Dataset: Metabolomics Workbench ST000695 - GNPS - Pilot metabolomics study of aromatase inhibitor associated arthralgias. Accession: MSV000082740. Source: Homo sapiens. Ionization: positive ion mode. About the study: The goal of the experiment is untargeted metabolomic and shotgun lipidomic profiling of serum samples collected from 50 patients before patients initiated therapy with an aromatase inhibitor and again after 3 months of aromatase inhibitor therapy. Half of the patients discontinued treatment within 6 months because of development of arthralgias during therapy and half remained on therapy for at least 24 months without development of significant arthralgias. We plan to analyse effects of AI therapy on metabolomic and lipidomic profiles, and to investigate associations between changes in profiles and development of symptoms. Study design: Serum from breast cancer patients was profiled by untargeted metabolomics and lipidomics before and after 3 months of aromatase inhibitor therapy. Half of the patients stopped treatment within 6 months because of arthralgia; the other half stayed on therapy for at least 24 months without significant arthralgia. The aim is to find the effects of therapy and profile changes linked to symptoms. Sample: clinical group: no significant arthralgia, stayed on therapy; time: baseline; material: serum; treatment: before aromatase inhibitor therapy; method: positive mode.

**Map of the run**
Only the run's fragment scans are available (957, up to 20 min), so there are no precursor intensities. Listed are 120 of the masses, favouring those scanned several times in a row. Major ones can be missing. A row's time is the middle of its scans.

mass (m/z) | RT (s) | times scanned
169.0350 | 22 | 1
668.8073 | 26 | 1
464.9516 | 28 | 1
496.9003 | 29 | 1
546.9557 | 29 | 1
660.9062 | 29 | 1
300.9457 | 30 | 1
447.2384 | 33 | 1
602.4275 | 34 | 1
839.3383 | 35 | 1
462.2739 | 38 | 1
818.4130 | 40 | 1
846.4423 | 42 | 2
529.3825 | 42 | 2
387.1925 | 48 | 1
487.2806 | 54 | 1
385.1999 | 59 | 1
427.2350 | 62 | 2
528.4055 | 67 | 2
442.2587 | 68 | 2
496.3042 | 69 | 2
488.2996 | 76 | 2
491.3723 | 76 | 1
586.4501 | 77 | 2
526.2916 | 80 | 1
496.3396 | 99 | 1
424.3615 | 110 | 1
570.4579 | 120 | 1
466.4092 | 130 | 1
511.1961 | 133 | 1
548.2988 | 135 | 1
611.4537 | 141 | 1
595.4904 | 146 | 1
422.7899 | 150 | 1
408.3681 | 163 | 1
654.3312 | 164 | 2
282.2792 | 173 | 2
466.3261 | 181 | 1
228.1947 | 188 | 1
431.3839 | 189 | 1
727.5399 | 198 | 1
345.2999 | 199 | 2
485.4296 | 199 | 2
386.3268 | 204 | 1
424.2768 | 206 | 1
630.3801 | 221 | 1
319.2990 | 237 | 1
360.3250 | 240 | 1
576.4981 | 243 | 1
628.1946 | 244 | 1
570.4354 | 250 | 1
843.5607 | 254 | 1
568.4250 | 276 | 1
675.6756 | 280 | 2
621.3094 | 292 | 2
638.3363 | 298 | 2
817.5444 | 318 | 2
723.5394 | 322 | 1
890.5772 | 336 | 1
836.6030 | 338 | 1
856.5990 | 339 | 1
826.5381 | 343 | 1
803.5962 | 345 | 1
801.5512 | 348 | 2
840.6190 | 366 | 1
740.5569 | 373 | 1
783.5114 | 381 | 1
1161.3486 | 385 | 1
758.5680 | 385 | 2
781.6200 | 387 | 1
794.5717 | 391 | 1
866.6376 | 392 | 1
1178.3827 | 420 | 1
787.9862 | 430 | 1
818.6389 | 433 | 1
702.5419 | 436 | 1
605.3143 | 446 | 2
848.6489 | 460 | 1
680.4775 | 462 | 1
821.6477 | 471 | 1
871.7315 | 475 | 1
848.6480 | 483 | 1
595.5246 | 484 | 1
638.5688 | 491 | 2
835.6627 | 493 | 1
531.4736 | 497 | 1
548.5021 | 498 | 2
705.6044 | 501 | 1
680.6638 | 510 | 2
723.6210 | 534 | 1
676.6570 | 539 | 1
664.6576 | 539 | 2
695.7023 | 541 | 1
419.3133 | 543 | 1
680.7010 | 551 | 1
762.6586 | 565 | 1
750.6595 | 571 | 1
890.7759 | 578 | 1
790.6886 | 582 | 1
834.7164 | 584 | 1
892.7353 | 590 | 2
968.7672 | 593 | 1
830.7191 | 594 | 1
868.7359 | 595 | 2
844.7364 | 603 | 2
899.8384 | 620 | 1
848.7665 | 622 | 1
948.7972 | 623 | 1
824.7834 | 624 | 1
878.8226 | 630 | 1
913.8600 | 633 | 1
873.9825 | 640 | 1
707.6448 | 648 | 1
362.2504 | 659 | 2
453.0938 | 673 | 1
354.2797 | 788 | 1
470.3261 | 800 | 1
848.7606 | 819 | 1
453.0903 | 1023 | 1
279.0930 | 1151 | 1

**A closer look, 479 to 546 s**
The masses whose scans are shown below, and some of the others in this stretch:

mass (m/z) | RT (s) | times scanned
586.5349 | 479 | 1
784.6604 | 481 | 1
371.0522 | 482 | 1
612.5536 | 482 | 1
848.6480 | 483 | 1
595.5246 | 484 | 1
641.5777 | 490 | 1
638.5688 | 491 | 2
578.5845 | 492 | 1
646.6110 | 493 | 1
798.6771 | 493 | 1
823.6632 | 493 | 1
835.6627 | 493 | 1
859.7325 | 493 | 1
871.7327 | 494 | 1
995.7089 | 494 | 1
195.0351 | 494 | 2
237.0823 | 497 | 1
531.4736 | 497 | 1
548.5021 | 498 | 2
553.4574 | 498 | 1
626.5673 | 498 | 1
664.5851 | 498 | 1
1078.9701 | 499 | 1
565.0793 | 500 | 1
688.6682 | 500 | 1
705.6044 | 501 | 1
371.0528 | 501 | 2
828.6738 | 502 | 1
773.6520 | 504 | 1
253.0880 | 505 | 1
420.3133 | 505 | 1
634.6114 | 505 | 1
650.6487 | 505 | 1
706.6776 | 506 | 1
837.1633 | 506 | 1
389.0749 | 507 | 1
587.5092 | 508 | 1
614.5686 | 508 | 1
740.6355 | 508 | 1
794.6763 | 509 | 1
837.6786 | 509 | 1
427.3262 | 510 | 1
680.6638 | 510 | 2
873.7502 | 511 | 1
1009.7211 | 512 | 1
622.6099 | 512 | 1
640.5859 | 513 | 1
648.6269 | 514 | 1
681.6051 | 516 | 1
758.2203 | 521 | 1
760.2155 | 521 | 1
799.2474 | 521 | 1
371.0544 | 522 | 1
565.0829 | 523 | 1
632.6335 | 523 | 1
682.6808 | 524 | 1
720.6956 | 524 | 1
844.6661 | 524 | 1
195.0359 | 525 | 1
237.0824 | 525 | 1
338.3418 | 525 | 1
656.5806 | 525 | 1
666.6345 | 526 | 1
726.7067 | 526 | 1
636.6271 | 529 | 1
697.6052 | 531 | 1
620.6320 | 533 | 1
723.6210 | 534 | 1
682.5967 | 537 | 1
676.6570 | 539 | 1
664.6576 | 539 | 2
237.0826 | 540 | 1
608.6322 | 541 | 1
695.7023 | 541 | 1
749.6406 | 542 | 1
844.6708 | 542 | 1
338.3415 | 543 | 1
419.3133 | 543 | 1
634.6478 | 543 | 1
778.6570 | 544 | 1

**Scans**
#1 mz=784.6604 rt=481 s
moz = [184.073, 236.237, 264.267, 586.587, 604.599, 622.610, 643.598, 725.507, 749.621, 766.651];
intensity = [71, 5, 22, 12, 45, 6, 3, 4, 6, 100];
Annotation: Neutral losses: H2O to 766.651, C6H12O6 to 604.599. No formula scored well. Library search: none.

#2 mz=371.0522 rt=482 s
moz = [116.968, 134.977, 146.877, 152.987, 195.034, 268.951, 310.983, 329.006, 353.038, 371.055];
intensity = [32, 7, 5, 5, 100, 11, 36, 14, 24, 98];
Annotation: Likely metal adduct ion. This scan alone may not settle the call. Confidence 0.76.

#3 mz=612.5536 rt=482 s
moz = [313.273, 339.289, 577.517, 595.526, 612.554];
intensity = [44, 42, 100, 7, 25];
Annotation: Fragment formulas: 595.526 C37H71O5+, 577.517 C37H69O4+, 339.289 C21H39O3+, 313.273 C19H37O3+. DG 16:0_18:1, C37H70O5, [M+NH4]+; diacylglycerol by its class-specific fragments.

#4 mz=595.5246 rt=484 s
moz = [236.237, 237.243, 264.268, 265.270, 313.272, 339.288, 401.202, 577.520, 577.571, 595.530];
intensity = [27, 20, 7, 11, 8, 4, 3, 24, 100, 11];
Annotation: Comes out with scan 3, and the two masses fit one molecule, C37H70O5, as [M+NH4]+ there and [M+H]+ here. That would make the ion C37H71O5+.

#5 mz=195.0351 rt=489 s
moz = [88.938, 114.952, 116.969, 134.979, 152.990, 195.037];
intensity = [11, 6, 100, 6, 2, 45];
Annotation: Likely inorganic or metal-containing ion. Confidence 0.80.

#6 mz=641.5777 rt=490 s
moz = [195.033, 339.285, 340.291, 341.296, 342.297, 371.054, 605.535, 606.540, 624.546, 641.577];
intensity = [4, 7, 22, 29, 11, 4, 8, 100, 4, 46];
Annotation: Ion formula probably C41H78NaO3+. Another ion of the same compound would help confirm this.

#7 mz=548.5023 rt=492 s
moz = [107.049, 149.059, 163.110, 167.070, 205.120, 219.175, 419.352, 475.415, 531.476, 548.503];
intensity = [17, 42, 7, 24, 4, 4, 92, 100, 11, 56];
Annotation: Neutral losses: NH3 to 531.476. Fragment formulas: 475.415 C31H55O3+, 419.352 C27H47O3+, 167.070 C9H11O3+, 149.059 C9H9O2+. Likely Irganox 1076, CCCCCCCCCCCCCCCCCCOC(=O)CCc1cc(C(C)(C)C)c(O)c(C(C)(C)C)c1 or a close isomer (C35H62O3, [M+NH4]+). Confidence 0.77. Class: Fatty Acyls.

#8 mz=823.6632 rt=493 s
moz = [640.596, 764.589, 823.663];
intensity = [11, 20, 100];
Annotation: Neutral losses: C3H9N to 764.589. Lipid SM 41:1;O2 (C46H93N2O6P, [M+Na]+); chains and positions are not fixed. Confidence 0.95.

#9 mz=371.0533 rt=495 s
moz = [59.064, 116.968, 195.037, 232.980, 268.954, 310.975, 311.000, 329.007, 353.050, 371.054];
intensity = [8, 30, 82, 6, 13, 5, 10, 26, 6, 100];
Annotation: Likely metal adduct ion. This scan alone may not settle the call. Confidence 0.76.

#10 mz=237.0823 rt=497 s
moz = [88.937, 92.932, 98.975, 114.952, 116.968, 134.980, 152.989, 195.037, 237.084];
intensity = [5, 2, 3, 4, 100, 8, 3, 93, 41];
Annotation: Likely inorganic or metal-containing ion. Confidence 0.93.

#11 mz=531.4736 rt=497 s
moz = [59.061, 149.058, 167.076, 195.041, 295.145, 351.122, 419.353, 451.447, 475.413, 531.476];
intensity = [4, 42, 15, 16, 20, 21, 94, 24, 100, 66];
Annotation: Elutes with scan 7, and together they fit one molecule, C35H62O3, as [M+NH4]+ there and [M+H]+ here. Neutral losses: C4H8 to 475.413. Likely Irganox 1076, CCCCCCCCCCCCCCCCCCOC(=O)CCc1cc(C(C)(C)C)c(O)c(C(C)(C)C)c1 or a close isomer (C35H62O3, [M+H]+). Confidence 0.71. Class: Fatty Acyls. This scan alone may not settle the call.

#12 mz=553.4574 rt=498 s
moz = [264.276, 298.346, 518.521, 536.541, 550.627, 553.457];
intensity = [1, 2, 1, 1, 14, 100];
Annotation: Appears at about the same time as scan 7, and together they fit one molecule, C35H62O3, as [M+NH4]+ there and [M+Na]+ here. So this ion is probably C35H62NaO3+.

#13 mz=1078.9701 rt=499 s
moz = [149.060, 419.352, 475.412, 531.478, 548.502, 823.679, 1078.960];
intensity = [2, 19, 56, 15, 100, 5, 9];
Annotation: Elutes with scan 7, and together they fit one molecule, C35H62O3, as [M+NH4]+ there and [2M+NH4]+ here. The ion is then C70H128NO6+.

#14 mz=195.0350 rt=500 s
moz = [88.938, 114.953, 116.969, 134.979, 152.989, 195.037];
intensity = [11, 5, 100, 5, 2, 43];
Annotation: Likely inorganic or metal-containing ion. Confidence 0.80.

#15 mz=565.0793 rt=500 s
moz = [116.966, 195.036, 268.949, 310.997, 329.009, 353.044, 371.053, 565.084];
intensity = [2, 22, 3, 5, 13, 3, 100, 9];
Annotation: Candidate ion formulas, none certain: C16H27N2O16P2+, score 0.15. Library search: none.

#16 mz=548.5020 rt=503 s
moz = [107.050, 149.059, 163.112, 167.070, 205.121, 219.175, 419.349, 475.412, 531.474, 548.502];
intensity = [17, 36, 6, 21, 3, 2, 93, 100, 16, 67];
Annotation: Neutral losses: NH3 to 531.474. Assigned ions: 531.474 C35H63O3+, 475.412 C31H55O3+, 419.349 C27H47O3+, 167.070 C9H11O3+, 149.059 C9H9O2+, 107.050 C7H7O+. Likely Irganox 1076, CCCCCCCCCCCCCCCCCCOC(=O)CCc1cc(C(C)(C)C)c(O)c(C(C)(C)C)c1 or a close isomer (C35H62O3, [M+NH4]+). Confidence 0.77. Class: Fatty Acyls.

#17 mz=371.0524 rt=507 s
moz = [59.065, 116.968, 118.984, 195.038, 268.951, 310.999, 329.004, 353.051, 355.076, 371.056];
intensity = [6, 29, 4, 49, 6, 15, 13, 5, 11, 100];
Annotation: Likely metal adduct ion. This scan alone may not settle the call. Confidence 0.76.

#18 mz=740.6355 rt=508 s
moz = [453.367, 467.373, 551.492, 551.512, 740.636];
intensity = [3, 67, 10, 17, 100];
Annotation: Ion formula probably C44H86NO7+.

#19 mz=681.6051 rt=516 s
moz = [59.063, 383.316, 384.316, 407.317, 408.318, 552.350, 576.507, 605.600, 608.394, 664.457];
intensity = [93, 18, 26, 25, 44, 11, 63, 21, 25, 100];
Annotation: Ion formula probably C41H81N2O5+. Another ion of the same compound would help confirm this.

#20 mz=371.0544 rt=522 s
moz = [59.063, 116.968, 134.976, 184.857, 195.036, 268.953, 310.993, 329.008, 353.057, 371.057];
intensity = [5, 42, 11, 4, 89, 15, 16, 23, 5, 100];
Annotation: Likely metal adduct ion. Confidence 0.78.

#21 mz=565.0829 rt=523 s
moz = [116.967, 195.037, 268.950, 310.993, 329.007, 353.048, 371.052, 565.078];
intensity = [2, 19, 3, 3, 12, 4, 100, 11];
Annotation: Candidate ion formulas, none certain: C19H28NaO14P2+, score 0.15. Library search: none.

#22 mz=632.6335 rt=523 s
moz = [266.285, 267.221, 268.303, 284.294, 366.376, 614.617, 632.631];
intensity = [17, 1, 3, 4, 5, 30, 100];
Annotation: Fragments: 366.376 C24H48NO+, 284.294 C18H38NO+, 266.285 C18H36N+. The ion is C42H82NO2+.

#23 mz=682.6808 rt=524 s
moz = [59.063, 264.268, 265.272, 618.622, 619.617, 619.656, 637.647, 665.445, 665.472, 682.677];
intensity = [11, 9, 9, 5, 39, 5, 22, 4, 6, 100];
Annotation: Candidate ion formulas, none certain: C47H88NO+, score 0.30. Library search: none.

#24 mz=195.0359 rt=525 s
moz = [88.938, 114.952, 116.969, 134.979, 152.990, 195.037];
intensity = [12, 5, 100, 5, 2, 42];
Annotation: Likely inorganic or metal-containing ion. Confidence 0.80.

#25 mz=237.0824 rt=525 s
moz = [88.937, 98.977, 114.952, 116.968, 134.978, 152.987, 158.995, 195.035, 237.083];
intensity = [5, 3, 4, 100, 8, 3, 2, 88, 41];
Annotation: Likely inorganic or metal-containing ion. Confidence 0.93.

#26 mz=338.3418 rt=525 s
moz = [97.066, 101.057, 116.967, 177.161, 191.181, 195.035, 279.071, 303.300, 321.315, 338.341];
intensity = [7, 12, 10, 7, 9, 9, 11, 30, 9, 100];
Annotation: Neutral losses: NH3 to 321.315. The ion is C22H44NO+. This scan alone may not settle the call.

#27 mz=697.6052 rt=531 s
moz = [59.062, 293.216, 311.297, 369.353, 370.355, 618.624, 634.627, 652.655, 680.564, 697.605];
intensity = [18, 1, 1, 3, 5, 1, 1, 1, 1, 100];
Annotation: Ion formula probably C41H81N2O6+. Another ion of the same compound would help confirm this.

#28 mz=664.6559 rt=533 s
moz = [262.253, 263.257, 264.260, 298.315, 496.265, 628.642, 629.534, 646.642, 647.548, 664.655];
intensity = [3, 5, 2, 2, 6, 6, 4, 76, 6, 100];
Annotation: The ion is C43H86NO3+. This scan alone may not settle the call.

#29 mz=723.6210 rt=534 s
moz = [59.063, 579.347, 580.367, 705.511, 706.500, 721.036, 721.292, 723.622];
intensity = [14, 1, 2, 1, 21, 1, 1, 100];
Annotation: Ion formula probably C43H83N2O6+. Another ion of the same compound would help confirm this.

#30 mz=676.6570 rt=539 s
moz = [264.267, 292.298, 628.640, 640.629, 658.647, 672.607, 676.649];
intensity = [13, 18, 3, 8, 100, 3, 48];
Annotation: Neutral losses: H2O to 658.647. Fragment formulas: 658.647 C44H84NO2+, 292.298 C20H38N+, 264.267 C18H34N+. A weak lead: Cer 44:2;O2, C44H85NO3, [M+H]+. Confidence 0.99.

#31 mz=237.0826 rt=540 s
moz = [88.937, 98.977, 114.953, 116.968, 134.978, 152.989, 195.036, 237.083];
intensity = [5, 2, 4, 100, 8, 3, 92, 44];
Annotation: Likely inorganic or metal-containing ion. Confidence 0.93.

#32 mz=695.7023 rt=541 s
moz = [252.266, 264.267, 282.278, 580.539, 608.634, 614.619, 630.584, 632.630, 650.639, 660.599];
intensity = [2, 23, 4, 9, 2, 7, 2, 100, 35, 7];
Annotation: Assigned product ions: 650.639 C42H84NO3+, 632.630 C42H82NO2+, 614.619 C42H80NO+, 282.278 C18H36NO+, 264.267 C18H34N+. Ion formula probably C44H91N2O3+. Confidence 0.69.

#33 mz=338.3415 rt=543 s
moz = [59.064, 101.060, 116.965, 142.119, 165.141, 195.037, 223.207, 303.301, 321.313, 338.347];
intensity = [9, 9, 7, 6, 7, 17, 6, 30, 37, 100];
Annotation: No formula scored well. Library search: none.

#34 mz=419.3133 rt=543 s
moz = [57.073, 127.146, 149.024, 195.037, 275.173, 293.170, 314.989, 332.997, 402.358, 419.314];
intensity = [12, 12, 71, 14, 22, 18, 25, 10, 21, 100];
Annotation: The ion is C26H43O4+.

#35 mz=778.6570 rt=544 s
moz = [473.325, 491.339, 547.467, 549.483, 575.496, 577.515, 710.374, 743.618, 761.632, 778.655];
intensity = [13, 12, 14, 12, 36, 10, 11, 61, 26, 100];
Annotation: Neutral losses: NH3 to 761.632, H2O + NH3 to 743.618. No formula scored well. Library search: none.

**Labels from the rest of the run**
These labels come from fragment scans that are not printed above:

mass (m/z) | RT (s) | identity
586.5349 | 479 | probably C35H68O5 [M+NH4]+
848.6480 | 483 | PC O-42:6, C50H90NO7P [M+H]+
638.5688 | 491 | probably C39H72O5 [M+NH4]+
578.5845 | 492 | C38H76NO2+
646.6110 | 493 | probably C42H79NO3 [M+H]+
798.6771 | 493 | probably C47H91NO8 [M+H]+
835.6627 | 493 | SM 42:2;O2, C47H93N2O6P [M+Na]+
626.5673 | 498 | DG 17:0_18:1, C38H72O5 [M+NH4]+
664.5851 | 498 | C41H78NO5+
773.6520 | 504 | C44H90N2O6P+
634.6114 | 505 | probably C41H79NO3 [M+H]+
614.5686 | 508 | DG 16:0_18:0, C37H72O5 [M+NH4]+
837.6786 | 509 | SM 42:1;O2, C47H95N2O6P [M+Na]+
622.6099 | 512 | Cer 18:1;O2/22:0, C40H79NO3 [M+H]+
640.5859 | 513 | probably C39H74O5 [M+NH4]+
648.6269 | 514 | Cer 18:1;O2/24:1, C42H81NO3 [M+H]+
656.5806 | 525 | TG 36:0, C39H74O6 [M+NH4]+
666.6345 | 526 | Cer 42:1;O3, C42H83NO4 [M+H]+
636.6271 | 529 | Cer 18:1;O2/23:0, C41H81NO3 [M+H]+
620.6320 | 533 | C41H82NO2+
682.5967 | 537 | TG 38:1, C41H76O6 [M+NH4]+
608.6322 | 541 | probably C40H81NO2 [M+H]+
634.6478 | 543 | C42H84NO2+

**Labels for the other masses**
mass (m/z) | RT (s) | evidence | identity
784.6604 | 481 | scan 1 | unassigned
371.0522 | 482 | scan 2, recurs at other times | probably a metal adduct ion (perhaps background, or a peak's tail)
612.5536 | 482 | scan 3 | DG 16:0_18:1, C37H70O5 [M+NH4]+
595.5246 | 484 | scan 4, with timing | probably [M+H]+ of the molecule that gives 612.5536 (DG 16:0_18:1)
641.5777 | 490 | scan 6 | tentatively C41H78NaO3+
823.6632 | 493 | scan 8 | SM 41:1;O2, C46H93N2O6P [M+Na]+
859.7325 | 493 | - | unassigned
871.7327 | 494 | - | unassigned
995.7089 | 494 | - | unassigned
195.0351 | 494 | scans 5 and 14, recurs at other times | probably an inorganic or metal-containing ion (perhaps background, or a peak's tail)
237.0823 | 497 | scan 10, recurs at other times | probably an inorganic or metal-containing ion (perhaps background, or a peak's tail)
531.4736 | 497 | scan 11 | likely Irganox 1076 or an isomer, C35H62O3 [M+H]+, usually a lab contaminant
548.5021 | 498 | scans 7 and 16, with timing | probably [M+NH4]+ of the molecule that gives 531.4736 (likely Irganox 1076 or an isomer), usually a lab contaminant
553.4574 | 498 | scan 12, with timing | probably [M+Na]+ of the molecule that gives 531.4736 (likely Irganox 1076 or an isomer), usually a lab contaminant
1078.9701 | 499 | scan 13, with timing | probably [2M+NH4]+ of the molecule that gives 531.4736 (likely Irganox 1076 or an isomer), usually a lab contaminant
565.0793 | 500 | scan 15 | unassigned
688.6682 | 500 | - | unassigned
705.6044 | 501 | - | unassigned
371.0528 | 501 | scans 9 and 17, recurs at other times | probably a metal adduct ion (perhaps background, or a peak's tail)
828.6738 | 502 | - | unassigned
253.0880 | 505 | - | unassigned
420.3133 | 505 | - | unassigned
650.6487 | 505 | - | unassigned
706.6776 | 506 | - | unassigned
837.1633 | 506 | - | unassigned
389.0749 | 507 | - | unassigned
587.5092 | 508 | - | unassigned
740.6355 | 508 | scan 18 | tentatively C44H86NO7+
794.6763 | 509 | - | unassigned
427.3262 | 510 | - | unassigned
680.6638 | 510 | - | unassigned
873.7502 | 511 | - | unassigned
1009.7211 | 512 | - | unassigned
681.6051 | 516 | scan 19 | tentatively C41H81N2O5+
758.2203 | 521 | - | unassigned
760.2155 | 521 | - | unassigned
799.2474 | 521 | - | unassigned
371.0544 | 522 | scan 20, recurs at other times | probably a metal adduct ion (perhaps background, or a peak's tail)
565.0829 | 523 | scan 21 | unassigned
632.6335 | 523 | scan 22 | probably C42H82NO2+
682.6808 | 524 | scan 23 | unassigned
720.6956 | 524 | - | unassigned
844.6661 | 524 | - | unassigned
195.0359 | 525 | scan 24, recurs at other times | probably an inorganic or metal-containing ion (perhaps background, or a peak's tail)
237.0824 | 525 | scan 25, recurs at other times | probably an inorganic or metal-containing ion (perhaps background, or a peak's tail)
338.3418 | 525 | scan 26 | probably C22H44NO+
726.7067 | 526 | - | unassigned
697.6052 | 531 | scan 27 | tentatively C41H81N2O6+
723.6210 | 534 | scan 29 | tentatively C43H83N2O6+
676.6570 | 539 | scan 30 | tentatively Cer 44:2;O2, C44H85NO3 [M+H]+
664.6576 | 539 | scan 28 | probably C43H86NO3+
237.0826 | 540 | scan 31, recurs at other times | probably an inorganic or metal-containing ion (perhaps background, or a peak's tail)
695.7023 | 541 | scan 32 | tentatively C44H91N2O3+
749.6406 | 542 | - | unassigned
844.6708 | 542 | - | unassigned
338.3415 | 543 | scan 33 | unassigned
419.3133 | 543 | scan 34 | probably C26H43O4+
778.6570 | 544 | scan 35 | unassigned

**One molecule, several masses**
- At 482 s, 2 masses probably come from one molecule, DG 16:0_18:1 (C37H70O5): 612.5536 [M+NH4]+ and 595.5246 [M+H]+.
- At 497 s, 4 masses probably come from one molecule, likely Irganox 1076 or an isomer (C35H62O3), usually a lab contaminant: 531.4736 [M+H]+, 553.4574 [M+Na]+, 548.5021 [M+NH4]+ and 1078.9701 [2M+NH4]+.